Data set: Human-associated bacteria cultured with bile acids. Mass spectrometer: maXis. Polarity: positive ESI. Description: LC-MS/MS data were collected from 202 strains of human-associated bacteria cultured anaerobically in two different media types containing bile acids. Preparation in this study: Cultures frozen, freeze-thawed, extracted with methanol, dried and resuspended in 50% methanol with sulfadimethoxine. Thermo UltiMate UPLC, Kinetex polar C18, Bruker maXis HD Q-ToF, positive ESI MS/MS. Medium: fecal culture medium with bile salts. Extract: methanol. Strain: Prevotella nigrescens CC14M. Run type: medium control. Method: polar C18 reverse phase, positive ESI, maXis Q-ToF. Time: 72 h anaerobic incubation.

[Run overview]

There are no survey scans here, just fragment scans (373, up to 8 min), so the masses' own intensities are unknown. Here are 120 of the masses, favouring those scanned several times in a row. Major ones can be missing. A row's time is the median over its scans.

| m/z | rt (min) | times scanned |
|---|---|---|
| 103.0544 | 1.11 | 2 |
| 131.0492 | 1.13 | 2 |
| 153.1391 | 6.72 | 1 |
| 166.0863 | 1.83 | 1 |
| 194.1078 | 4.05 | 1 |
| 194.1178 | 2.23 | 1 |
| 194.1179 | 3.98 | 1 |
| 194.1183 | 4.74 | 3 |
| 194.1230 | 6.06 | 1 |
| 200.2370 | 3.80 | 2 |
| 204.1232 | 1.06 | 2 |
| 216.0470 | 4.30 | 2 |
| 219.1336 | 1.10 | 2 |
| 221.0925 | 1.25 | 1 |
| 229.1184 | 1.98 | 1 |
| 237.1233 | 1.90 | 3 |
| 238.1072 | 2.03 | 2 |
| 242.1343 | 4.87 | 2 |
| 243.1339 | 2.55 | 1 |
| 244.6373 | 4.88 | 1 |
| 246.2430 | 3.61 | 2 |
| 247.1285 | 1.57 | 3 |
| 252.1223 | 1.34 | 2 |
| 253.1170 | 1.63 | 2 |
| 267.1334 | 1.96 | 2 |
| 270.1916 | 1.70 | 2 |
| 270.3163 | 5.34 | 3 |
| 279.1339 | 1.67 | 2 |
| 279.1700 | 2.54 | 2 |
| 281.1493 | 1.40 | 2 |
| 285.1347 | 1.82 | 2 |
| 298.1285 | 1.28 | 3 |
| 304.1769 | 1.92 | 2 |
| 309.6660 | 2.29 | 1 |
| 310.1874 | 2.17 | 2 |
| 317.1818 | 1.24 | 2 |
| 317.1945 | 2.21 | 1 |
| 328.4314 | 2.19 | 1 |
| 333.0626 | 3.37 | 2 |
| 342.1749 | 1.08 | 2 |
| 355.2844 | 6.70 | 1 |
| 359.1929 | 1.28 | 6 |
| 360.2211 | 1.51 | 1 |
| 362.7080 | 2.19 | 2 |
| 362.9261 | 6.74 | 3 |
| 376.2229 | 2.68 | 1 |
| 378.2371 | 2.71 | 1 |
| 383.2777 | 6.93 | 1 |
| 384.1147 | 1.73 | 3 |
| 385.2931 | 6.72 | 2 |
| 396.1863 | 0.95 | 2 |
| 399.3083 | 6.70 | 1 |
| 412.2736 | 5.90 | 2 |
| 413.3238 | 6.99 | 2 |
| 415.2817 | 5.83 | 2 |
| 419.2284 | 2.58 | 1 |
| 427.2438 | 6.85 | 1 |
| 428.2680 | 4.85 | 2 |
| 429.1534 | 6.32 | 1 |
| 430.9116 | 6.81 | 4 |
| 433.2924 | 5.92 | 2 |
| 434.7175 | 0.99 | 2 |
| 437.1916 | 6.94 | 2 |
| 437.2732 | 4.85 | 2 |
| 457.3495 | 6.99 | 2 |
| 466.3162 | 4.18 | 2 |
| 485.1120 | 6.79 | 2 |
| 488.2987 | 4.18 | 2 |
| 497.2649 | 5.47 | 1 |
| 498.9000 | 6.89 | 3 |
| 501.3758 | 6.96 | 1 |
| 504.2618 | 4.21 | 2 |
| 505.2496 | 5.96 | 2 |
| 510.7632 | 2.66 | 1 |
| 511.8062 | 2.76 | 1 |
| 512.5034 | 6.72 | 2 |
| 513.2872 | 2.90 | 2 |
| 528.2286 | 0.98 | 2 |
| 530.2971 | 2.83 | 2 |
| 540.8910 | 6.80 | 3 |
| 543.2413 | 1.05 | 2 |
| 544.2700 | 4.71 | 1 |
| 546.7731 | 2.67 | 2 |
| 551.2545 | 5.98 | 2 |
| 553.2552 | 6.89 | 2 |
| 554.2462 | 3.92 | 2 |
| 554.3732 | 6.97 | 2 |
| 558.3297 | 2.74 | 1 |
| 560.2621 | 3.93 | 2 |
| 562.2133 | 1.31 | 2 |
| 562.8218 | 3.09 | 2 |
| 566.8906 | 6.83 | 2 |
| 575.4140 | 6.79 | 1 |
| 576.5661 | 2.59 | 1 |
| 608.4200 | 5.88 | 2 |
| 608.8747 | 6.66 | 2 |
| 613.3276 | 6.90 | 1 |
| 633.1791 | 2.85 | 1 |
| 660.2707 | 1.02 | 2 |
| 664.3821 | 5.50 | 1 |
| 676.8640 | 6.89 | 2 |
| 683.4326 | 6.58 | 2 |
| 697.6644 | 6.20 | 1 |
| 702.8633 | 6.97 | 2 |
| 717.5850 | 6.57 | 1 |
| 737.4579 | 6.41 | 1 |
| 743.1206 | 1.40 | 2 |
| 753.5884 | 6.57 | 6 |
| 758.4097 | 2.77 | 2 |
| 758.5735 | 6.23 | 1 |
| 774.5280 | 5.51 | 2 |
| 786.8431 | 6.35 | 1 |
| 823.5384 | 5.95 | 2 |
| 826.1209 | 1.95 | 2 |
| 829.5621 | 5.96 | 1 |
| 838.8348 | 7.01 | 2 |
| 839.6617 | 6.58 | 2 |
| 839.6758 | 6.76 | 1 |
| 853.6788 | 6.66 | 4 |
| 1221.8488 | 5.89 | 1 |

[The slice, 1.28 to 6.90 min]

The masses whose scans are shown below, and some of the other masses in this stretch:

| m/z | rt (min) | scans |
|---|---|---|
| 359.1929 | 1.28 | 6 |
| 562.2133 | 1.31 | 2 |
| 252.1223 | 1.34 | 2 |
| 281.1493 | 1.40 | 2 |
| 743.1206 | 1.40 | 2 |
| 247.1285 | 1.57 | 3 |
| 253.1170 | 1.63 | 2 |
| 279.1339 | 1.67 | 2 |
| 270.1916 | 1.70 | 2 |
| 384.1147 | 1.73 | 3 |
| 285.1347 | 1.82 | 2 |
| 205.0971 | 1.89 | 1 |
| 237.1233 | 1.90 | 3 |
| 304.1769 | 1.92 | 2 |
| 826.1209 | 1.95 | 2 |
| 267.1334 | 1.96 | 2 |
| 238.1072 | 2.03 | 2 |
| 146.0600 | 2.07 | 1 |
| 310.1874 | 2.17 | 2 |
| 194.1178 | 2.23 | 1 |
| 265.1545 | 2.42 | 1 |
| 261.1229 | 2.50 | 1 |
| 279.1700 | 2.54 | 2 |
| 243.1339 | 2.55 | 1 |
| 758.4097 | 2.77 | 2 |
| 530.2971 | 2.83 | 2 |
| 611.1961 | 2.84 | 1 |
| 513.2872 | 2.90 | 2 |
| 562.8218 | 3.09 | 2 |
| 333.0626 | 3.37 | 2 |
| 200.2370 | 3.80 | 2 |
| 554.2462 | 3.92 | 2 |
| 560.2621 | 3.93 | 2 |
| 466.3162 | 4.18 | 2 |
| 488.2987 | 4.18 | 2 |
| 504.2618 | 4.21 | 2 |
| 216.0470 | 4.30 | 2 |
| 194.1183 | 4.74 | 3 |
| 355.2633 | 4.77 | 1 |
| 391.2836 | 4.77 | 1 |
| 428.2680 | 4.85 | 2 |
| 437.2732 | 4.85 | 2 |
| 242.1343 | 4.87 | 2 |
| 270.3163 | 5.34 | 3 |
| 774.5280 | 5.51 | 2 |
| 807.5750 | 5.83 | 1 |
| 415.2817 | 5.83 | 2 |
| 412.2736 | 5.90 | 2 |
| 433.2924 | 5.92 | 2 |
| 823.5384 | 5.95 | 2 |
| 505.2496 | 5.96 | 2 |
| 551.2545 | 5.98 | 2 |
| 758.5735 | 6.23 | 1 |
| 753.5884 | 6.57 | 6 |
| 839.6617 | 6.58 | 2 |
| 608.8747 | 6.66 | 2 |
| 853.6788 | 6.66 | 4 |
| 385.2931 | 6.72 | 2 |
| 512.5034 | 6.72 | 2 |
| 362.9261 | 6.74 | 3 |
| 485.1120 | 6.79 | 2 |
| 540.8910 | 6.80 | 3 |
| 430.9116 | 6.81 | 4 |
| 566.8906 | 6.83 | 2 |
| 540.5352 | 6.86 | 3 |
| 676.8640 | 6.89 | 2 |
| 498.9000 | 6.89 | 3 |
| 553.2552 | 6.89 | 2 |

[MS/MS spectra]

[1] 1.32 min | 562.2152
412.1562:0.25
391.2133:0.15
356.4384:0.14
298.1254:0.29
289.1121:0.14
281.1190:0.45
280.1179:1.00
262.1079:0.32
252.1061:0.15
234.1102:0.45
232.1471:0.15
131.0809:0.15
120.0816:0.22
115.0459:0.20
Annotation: Best ion formula, uncertain: C24H36NO14+. A better scan would help confirm this.
Fragment ions: 391.2133 C22H31O6+; 289.1121 C9H21O10+; 280.1179 C14H18NO5+; 262.1079 C14H16NO4+; 232.1471 C15H20O2+•; 120.0816 C8H10N+

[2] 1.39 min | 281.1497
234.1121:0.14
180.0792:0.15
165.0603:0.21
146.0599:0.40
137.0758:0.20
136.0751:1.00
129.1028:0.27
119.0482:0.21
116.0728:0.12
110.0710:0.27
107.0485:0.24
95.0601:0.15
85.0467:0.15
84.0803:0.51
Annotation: Best ion formula, uncertain: C14H21N2O4+.
Structure candidates for C14H20N2O4 [M+H]+, most likely first: 7% Tyrosyl-Valine, CC(C)C(NC(=O)C(N)Cc1ccc(O)cc1)C(=O)O; 3% NC(Cc1ccc(O)cc1)C(=O)NCCCCC(=O)O; 3% CCCC(NC(=O)C(N)Cc1ccc(O)cc1)C(=O)O (in silico); 87% none of these
Fragment ions: 234.1121 C13H16NO3+ loss of CH5NO; 180.0792 C10H12O3+•; 146.0599 C9H8NO+; 136.0751 C8H10NO+; 129.1028 C6H13N2O+; 119.0482 C8H7O+; 107.0485 C7H7O+; 95.0601 C5H7N2+; 84.0803 C5H10N+

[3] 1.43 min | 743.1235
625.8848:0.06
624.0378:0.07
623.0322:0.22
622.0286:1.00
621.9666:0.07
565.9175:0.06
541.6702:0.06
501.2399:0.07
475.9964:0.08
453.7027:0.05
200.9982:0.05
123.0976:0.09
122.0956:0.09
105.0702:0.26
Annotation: By mass alone: 122.0956 C8H12N+, 105.0702 C8H9+.

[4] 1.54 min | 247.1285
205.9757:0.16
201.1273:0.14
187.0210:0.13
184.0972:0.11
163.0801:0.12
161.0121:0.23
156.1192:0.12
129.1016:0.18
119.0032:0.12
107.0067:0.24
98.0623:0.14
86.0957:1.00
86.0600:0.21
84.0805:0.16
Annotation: Best ion formula, uncertain: C10H19N2O5+. Some main peaks are unassigned, so the spectrum may be mixed.

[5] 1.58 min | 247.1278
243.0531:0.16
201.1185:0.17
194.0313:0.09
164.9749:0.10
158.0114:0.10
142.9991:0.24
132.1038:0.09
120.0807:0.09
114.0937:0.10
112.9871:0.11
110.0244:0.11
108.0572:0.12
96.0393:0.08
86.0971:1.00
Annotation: Ion C10H19N2O5+, likely [M+H]+ of C10H18N2O5; structure open. A better scan would help confirm this.
Structure candidates for C10H18N2O5 [M+H]+, most likely first: 12% aspartylleucine, CC(C)CC(NC(=O)C(N)CC(=O)O)C(=O)O; 5% beta-Aspartylleucine, CC(C)CC(NC(=O)CC(N)C(=O)O)C(=O)O; 4% Asp-Ile, CCC(C)C(NC(=O)C(N)CC(=O)O)C(=O)O; 3% Leu-Asp, CC(C)CC(N)C(=O)NC(CC(=O)O)C(=O)O; 76% none of these
Fragment ions: 120.0807 C8H10N+; 112.9871 C4HO4+; 110.0244 C5H4NO2+; 108.0572 C7H8O+•; 86.0971 C5H12N+

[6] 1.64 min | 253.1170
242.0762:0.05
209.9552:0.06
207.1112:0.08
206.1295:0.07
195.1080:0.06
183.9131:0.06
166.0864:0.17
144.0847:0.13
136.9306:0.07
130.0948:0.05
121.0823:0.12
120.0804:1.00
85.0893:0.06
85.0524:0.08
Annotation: Ion C12H17N2O4+, likely [M+H]+ of C12H16N2O4; structure open. A better scan would help confirm this.
Structure candidates for C12H16N2O4 [M+H]+, most likely first: 6% Ser-phe, NC(CO)C(=O)NC(Cc1ccccc1)C(=O)O; 5% H-Phe-Ser-OH, NC(Cc1ccccc1)C(=O)NC(CO)C(=O)O; 3% NCC(O)C(=O)NC(Cc1ccccc1)C(=O)O (in silico); 86% none of these
Fragment ions: 166.0864 C9H12NO2+ loss of C3H5NO2; 120.0804 C8H10N+

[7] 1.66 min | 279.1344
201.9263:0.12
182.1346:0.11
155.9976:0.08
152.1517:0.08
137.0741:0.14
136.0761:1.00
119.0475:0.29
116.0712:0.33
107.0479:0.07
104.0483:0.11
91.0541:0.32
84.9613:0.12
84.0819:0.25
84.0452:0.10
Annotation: Ion C14H19N2O4+, likely [M+H]+ of C14H18N2O4; structure open. Class: Carboxylic acids and derivatives.
Structure candidates for C14H18N2O4 [M+H]+, most likely first: 10% tyrosyl-proline, NC(Cc1ccc(O)cc1)C(=O)N1CCCC1C(=O)O; 90% none of these
Fragment ions: 136.0761 C8H10NO+; 116.0712 C5H10NO2+; 91.0541 C7H7+; 84.0452 C4H6NO+

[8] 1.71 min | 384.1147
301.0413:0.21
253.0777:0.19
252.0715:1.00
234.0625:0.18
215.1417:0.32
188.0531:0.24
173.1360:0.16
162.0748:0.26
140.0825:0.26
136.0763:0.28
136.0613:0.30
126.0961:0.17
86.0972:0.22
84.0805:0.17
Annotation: Likely S-N6-succinyladenosine, O=C(O)CC(Nc1ncnc2c1ncn2C1OC(CO)C(O)C1O)C(=O)O (C14H17N5O8, [M+H]+). Class: Purine nucleosides.
Structure candidates for C14H17N5O8 [M+H]+, most likely first: 87% S-N6-succinyladenosine, O=C(O)CC(Nc1ncnc2c1ncn2C1OC(CO)C(O)C1O)C(=O)O; 13% none of these
Fragment ions: 301.0413 C9H9N4O8+ loss of C5H9N; 234.0625 C9H8N5O3+; 188.0531 C5H8N4O4+•; 140.0825 C6H10N3O+; 136.0763 C8H10NO+; 86.0972 C5H12N+; 84.0805 C5H10N+

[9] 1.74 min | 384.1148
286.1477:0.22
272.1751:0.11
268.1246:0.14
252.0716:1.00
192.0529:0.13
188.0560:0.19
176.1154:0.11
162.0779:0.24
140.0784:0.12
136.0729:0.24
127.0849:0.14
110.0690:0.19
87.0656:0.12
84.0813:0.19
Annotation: Likely S-N6-succinyladenosine, O=C(O)CC(Nc1ncnc2c1ncn2C1OC(CO)C(O)C1O)C(=O)O (C14H17N5O8, [M+H]+).
Structure candidates for C14H17N5O8 [M+H]+, most likely first: 79% S-N6-succinyladenosine, O=C(O)CC(Nc1ncnc2c1ncn2C1OC(CO)C(O)C1O)C(=O)O; 21% none of these
Fragment ions: 192.0529 C9H8N2O3+•; 162.0779 C7H8N5+; 84.0813 C5H10N+

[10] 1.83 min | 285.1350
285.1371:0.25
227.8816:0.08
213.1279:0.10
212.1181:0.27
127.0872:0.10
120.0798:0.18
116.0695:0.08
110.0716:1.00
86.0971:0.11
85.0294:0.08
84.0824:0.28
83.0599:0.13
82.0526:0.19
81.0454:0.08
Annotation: Ion C15H17N4O2+, likely [M+H]+ of C15H16N4O2; structure open. A better scan would help confirm this.
Structure candidates for C15H16N4O2 [M+H]+, most likely first: 24% CYCLO(-HIS-PHE), O=C1NC(Cc2cnc[nH]2)C(=O)NC1Cc1ccccc1; 76% none of these
Fragment ions: 285.1371 C15H17N4O2+ (precursor); 212.1181 C13H14N3+ loss of C2H3NO2; 127.0872 C6H11N2O+; 120.0798 C8H10N+; 110.0716 C5H8N3+; 86.0971 C5H12N+; 83.0599 C4H7N2+; 81.0454 C4H5N2+

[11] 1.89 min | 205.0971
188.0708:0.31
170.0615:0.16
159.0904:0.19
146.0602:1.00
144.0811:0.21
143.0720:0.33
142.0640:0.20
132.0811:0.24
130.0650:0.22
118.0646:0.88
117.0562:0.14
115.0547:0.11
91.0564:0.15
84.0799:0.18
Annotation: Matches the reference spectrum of Tryptophan. Formula C11H12N2O2, ion [M+H]+, structure NC(Cc1c[nH]c2ccccc12)C(=O)O. Class: Indoles and derivatives.
Fragment ions: 188.0708 C11H10NO2+ loss of NH3; 146.0602 C9H8NO+ loss of C2H5NO; 144.0811 C10H10N+ loss of CH3NO2; 143.0720 C10H9N+•; 132.0811 C9H10N+ (*Cc1c[nH]c2ccccc12); 130.0650 C9H8N+ indolylmethyl (quinolinium); 118.0646 C8H8N+ (*c1c[nH]c2ccccc12); 115.0547 C9H7+ loss of C2H6N2O2

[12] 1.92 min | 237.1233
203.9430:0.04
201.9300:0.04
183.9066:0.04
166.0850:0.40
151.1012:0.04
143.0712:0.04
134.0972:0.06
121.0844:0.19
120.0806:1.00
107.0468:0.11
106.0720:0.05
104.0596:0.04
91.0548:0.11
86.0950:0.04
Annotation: Ion C12H17N2O3+, likely [M+H]+ of C12H16N2O3; structure open. Class: Carboxylic acids and derivatives. A better scan would help confirm this.
Structure candidates for C12H16N2O3 [M+H]+, most likely first: 15% Ala-phe, CC(N)C(=O)NC(Cc1ccccc1)C(=O)O; 85% none of these
Fragment ions: 134.0972 C9H12N+; 120.0806 C8H10N+; 91.0548 C7H7+

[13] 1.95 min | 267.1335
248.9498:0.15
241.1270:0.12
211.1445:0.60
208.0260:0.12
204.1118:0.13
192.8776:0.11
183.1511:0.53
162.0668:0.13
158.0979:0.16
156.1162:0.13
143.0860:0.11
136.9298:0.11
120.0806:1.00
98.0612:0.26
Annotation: Best ion formula, uncertain: C13H19N2O4+.

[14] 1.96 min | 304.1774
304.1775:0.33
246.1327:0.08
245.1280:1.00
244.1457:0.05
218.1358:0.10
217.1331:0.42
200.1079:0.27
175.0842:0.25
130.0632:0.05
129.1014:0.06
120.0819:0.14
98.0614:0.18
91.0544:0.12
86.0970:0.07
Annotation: Likely N=C(N)NCCCC1NC(=O)C(Cc2ccccc2)NC1=O or a close isomer (C15H21N5O2, [M+H]+). Class: Carboxylic acids and derivatives.
Fragment ions: 304.1775 C15H22N5O2+ (precursor); 245.1280 C14H17N2O2+ loss of CH5N3; 244.1457 C14H18N3O+ loss of CH4N2O; 217.1331 C13H17N2O+ loss of C2H5N3O; 200.1079 C13H14NO+; 175.0842 C8H9N5+•; 129.1014 C6H13N2O+; 91.0544 C7H7+; 86.0970 C5H12N+

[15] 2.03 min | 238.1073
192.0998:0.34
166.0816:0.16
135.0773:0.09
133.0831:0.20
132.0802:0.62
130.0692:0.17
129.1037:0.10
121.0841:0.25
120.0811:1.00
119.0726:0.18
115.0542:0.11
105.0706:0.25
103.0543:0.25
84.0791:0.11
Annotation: Ion C12H16NO4+, likely [M+H]+ of C12H15NO4; structure open. A better scan would help confirm this.
Structure candidates for C12H15NO4 [M+H]+, most likely first: 19% 2-[(2-methoxyacetyl)amino]-3-phenylpropanoic acid, COCC(=O)NC(Cc1ccccc1)C(=O)O; 6% N-lactoyl-phenylalanine, CC(O)C(=O)NC(Cc1ccccc1)C(=O)O; 75% none of these
Fragment ions: 132.0802 C9H10N+; 120.0811 C8H10N+; 119.0726 C8H9N+•; 115.0542 C9H7+; 105.0706 C8H9+; 103.0543 C8H7+

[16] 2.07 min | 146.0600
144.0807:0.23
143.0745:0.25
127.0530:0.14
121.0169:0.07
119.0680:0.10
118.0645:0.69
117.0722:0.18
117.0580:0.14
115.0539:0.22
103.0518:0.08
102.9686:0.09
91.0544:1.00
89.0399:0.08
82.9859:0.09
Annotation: Composition C9H8NO+; not identified further. Class: Indoles and derivatives.
Fragment ions: 118.0645 C8H8N+ loss of CO; 117.0580 C8H7N+•; 91.0544 C7H7+ loss of C2HNO

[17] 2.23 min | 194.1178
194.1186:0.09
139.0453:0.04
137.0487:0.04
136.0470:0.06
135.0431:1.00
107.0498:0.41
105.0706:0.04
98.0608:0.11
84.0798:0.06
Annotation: Composition C11H16NO2+; not identified further.
Structure candidates, most likely first: 14% (4-carboxyphenyl)methyl-trimethylazanium, C[N+](C)(C)Cc1ccc(C(=O)O)cc1 as [M]+; 3% 2-phenyl-2-(trimethylazaniumyl)acetate, C[N+](C)(C)C(C(=O)[O-])c1ccccc1 as [M+H]+; 3% C[N+](C)(C)CC(=O)c1ccc(O)cc1 as [M]+ (in silico); 80% none of these
Fragment ions: 194.1186 C11H16NO2+ (precursor); 135.0431 C8H7O2+ loss of C3H9N; 107.0498 C7H7O+ loss of C4H9NO; 98.0608 C5H8NO+ loss of C6H8O; 84.0798 C5H10N+

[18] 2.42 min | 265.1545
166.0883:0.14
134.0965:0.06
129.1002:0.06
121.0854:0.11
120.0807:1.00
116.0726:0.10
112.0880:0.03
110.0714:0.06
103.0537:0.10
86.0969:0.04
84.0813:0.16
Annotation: Ion C14H21N2O3+, likely [M+H]+ of C14H20N2O3; structure open.
Fragment ions: 134.0965 C9H12N+; 120.0807 C8H10N+; 103.0537 C8H7+; 84.0813 C5H10N+

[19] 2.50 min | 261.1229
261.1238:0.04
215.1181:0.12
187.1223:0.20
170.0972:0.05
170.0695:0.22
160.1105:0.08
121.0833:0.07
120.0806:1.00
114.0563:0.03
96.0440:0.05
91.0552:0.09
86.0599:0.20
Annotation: Ion C14H17N2O3+, likely [M+H]+ of C14H16N2O3; structure open. Class: Carboxylic acids and derivatives.
Structure candidates for C14H16N2O3 [M+H]+, most likely first: 48% cyclo(Phe-4-Hyp), O=C1C(Cc2ccccc2)N=C(O)C2CC(O)CN12; 16% cyclo(-L-Phe-D-6-Hyp), O=C1C(Cc2ccccc2)N=C(O)C2(O)CCCN12; 4% 3S-hydroxylcyclo(S-Pro-S-Phe), O=C1NC(Cc2ccccc2)C(=O)N2C(O)CCC12; 3% O=C1NC(Cc2ccccc2)C(=O)N2CCC(O)C12; 29% none of these
Fragment ions: 261.1238 C14H17N2O3+ (precursor); 215.1181 C13H15N2O+ loss of CH2O2; 187.1223 C12H15N2+ loss of C2H2O3; 170.0972 C12H12N+ loss of C2H5NO3; 170.0695 C7H10N2O3+•; 120.0806 C8H10N+; 96.0440 C5H6NO+; 91.0552 C7H7+; 86.0599 C4H8NO+

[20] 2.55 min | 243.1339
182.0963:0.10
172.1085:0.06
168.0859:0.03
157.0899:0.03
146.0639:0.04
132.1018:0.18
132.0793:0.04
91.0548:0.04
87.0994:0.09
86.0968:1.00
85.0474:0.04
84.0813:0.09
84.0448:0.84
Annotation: Composition C11H19N2O4+; not identified further. Class: Carboxylic acids and derivatives.
Fragment ions: 132.1018 C6H14NO2+; 86.0968 C5H12N+; 84.0813 C5H10N+; 84.0448 C4H6NO+

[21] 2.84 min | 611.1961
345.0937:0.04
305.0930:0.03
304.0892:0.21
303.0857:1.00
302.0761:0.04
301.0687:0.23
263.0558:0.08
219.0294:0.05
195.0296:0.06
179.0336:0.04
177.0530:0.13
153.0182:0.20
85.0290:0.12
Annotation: Hesperidin, C28H34O15, [M+H]+, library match (level 2). SMILES COc1ccc(C2CC(=O)c3c(O)cc(OC4OC(COC5OC(C)C(O)C(O)C5O)C(O)C(O)C4O)cc3O2)cc1O The spectrum does not separate it from Neohesperidin (COc1ccc(C2CC(=O)c3c(O)cc(OC4OC(CO)C(O)C(O)C4OC4OC(C)C(O)C(O)C4O)cc3O2)cc1O).
Fragment ions: 303.0857 C16H15O6+; 263.0558 C13H11O6+; 219.0294 C11H7O5+; 195.0296 C9H7O5+; 179.0336 C9H7O4+; 153.0182 C7H5O4+; 85.0290 C4H5O2+

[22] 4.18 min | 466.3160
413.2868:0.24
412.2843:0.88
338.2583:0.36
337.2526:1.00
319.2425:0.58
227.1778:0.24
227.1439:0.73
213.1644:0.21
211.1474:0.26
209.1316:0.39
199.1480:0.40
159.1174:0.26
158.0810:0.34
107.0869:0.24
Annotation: C26H43NO6, [M+H]+: glycocholic acid or an isomer (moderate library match). CC(CCC(O)=NCC(=O)O)C1CCC2C3C(O)CC4CC(O)CCC4(C)C3CC(O)C12C.
Fragment ions: 412.2843 C26H38NO3+ loss of 3 H2O; 337.2526 C24H33O+; 319.2425 C24H31+; 227.1439 C16H19O+; 213.1644 C16H21+; 211.1474 C16H19+; 209.1316 C16H17+; 199.1480 C15H19+; 159.1174 C12H15+; 158.0810 C7H12NO3+

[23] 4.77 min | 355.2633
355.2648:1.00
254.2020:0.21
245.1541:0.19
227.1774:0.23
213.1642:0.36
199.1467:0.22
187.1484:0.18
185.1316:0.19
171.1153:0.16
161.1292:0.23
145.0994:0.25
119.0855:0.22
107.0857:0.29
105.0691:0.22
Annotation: Composition C24H35O2+; not identified further. Class: Steroids and steroid derivatives.
Fragment ions: 355.2648 C24H35O2+ (precursor); 254.2020 C19H26+•; 245.1541 C16H21O2+; 213.1642 C16H21+; 187.1484 C14H19+; 185.1316 C14H17+; 119.0855 C9H11+; 107.0857 C8H11+; 105.0691 C8H9+

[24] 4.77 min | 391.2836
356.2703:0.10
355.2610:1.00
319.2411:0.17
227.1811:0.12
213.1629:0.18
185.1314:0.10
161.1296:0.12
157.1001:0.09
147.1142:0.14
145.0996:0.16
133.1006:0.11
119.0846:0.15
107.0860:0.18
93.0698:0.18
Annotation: Composition C24H39O4+; not identified further. Class: Steroids and steroid derivatives.
Fragment ions: 356.2703 C24H36O2+•; 355.2610 C24H35O2+ loss of 2 H2O; 319.2411 C24H31+; 213.1629 C16H21+; 185.1314 C14H17+; 133.1006 C10H13+; 119.0846 C9H11+; 107.0860 C8H11+; 93.0698 C7H9+

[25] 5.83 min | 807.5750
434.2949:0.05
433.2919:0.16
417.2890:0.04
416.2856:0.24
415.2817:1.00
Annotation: Composition C48H80NaO8+; not identified further. Class: Steroids and steroid derivatives.
Fragment ions: 433.2919 C24H42NaO5+; 415.2817 C24H40NaO4+

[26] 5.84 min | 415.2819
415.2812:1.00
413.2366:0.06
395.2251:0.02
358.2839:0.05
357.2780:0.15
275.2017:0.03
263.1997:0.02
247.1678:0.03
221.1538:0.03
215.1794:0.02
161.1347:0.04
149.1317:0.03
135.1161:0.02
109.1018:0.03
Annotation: [M+Na]+ of C24H40O4: ChenoDeoxyCholic acid, CC(CCC(=O)O)C1CCC2C3C(O)CC4CC(O)CCC4(C)C3CCC12C, or an isomer much like it. Class: Steroids and steroid derivatives.
Fragment ions: 415.2812 C24H40NaO4+ (precursor); 275.2017 C18H27O2+; 263.1997 C17H27O2+; 221.1538 C14H21O2+; 215.1794 C16H23+; 149.1317 C11H17+; 135.1161 C10H15+; 109.1018 C8H13+

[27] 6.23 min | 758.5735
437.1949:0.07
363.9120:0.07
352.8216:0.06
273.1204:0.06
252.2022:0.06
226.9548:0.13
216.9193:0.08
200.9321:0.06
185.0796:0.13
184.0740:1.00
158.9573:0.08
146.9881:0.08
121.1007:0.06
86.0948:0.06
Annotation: [M+H]+ of PC 34:2, C42H80NO8P (rule-based lipid annotation).
Fragment ions: 184.0740 C5H15NO4P+; 121.1007 C9H13+

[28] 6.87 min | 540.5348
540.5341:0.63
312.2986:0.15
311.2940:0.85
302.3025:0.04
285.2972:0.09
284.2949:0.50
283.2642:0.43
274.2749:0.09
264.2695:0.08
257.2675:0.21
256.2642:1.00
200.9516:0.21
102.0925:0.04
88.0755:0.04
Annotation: Composition C34H70NO3+; not identified further.
Fragment ions: 540.5341 C34H70NO3+ (precursor); 311.2940 C20H39O2+; 284.2949 C18H38NO+; 283.2642 C18H35O2+; 274.2749 C16H36NO2+; 264.2695 C18H34N+; 256.2642 C16H34NO+

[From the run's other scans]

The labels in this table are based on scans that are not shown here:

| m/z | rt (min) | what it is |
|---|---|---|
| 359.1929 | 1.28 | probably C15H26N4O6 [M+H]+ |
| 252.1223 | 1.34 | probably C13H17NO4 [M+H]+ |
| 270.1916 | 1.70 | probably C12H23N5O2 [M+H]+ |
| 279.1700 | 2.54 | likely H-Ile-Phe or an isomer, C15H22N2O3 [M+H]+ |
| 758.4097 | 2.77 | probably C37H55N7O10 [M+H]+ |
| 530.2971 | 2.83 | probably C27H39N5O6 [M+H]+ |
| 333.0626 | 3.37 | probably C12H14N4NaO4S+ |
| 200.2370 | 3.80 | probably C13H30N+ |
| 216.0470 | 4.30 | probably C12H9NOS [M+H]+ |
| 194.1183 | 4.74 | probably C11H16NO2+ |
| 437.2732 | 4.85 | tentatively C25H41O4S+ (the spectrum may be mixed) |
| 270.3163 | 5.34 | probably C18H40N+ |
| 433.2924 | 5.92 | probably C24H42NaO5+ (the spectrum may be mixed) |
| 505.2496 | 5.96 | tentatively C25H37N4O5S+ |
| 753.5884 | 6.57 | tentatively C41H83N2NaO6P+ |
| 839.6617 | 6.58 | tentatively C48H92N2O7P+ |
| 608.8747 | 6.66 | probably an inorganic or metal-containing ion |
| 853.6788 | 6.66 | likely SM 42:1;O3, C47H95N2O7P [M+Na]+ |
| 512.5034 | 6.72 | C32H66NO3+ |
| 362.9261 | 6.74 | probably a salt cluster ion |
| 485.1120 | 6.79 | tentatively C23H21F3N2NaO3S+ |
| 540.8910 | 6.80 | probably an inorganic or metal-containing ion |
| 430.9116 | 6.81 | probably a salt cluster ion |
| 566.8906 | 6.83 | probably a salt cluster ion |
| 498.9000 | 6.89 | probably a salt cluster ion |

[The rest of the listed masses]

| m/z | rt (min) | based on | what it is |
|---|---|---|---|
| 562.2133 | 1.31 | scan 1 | tentatively C24H36NO14+ |
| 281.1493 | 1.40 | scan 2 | tentatively C14H21N2O4+ |
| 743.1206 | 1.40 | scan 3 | no label |
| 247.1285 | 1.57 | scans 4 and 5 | probably C10H18N2O5 [M+H]+ |
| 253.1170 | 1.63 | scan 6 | probably C12H16N2O4 [M+H]+ |
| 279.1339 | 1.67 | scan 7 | probably C14H18N2O4 [M+H]+ |
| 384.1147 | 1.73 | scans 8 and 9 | likely S-N6-succinyladenosine, C14H17N5O8 [M+H]+ |
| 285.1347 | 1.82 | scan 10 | probably C15H16N4O2 [M+H]+ |
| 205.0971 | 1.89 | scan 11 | putatively Tryptophan, C11H12N2O2 [M+H]+ |
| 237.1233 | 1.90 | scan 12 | probably C12H16N2O3 [M+H]+ |
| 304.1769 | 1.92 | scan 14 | likely N=C(N)NCCCC1NC(=O)C(Cc2ccccc2)NC1=O or an isomer, C15H21N5O2 [M+H]+ |
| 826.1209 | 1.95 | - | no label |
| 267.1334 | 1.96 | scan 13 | tentatively C13H19N2O4+ |
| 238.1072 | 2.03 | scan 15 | probably C12H15NO4 [M+H]+ |
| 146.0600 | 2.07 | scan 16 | C9H8NO+ |
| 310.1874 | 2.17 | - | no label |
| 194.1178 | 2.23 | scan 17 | C11H16NO2+ |
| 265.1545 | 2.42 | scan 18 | probably C14H20N2O3 [M+H]+ |
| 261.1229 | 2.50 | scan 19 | probably C14H16N2O3 [M+H]+ |
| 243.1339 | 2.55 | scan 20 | C11H19N2O4+ |
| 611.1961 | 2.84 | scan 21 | putatively Hesperidin or an isomer, C28H34O15 [M+H]+ |
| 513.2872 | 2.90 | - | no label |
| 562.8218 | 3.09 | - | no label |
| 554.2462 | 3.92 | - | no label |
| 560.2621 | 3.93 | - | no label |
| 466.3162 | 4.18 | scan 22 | tentatively glycocholic acid or an isomer, C26H43NO6 [M+H]+ |
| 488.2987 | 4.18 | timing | probably [M+Na]+ of the molecule that gives 466.3162 (tentatively glycocholic acid or an isomer) |
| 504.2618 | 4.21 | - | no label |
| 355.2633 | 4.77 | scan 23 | C24H35O2+ |
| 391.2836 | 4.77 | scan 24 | C24H39O4+ |
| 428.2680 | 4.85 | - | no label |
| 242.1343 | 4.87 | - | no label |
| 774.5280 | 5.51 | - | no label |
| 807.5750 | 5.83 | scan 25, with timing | probably [2M+Na]+ of the molecule that gives 415.2817 (ChenoDeoxyCholic acid or an isomer) |
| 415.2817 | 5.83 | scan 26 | ChenoDeoxyCholic acid or an isomer, C24H40O4 [M+Na]+ |
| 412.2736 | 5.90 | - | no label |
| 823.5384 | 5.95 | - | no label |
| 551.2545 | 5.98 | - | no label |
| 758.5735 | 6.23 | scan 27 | PC 34:2, C42H80NO8P [M+H]+ |
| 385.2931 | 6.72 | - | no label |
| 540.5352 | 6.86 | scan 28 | C34H70NO3+ |
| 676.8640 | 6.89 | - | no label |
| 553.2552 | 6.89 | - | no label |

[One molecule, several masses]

- At 4.18 min, 2 masses probably come from one molecule, tentatively glycocholic acid or an isomer (C26H43NO6): 466.3162 [M+H]+ and 488.2987 [M+Na]+.
- At 5.83 min, 2 masses probably come from one molecule, ChenoDeoxyCholic acid or an isomer (C24H40O4): 415.2817 [M+Na]+ and 807.5750 [2M+Na]+.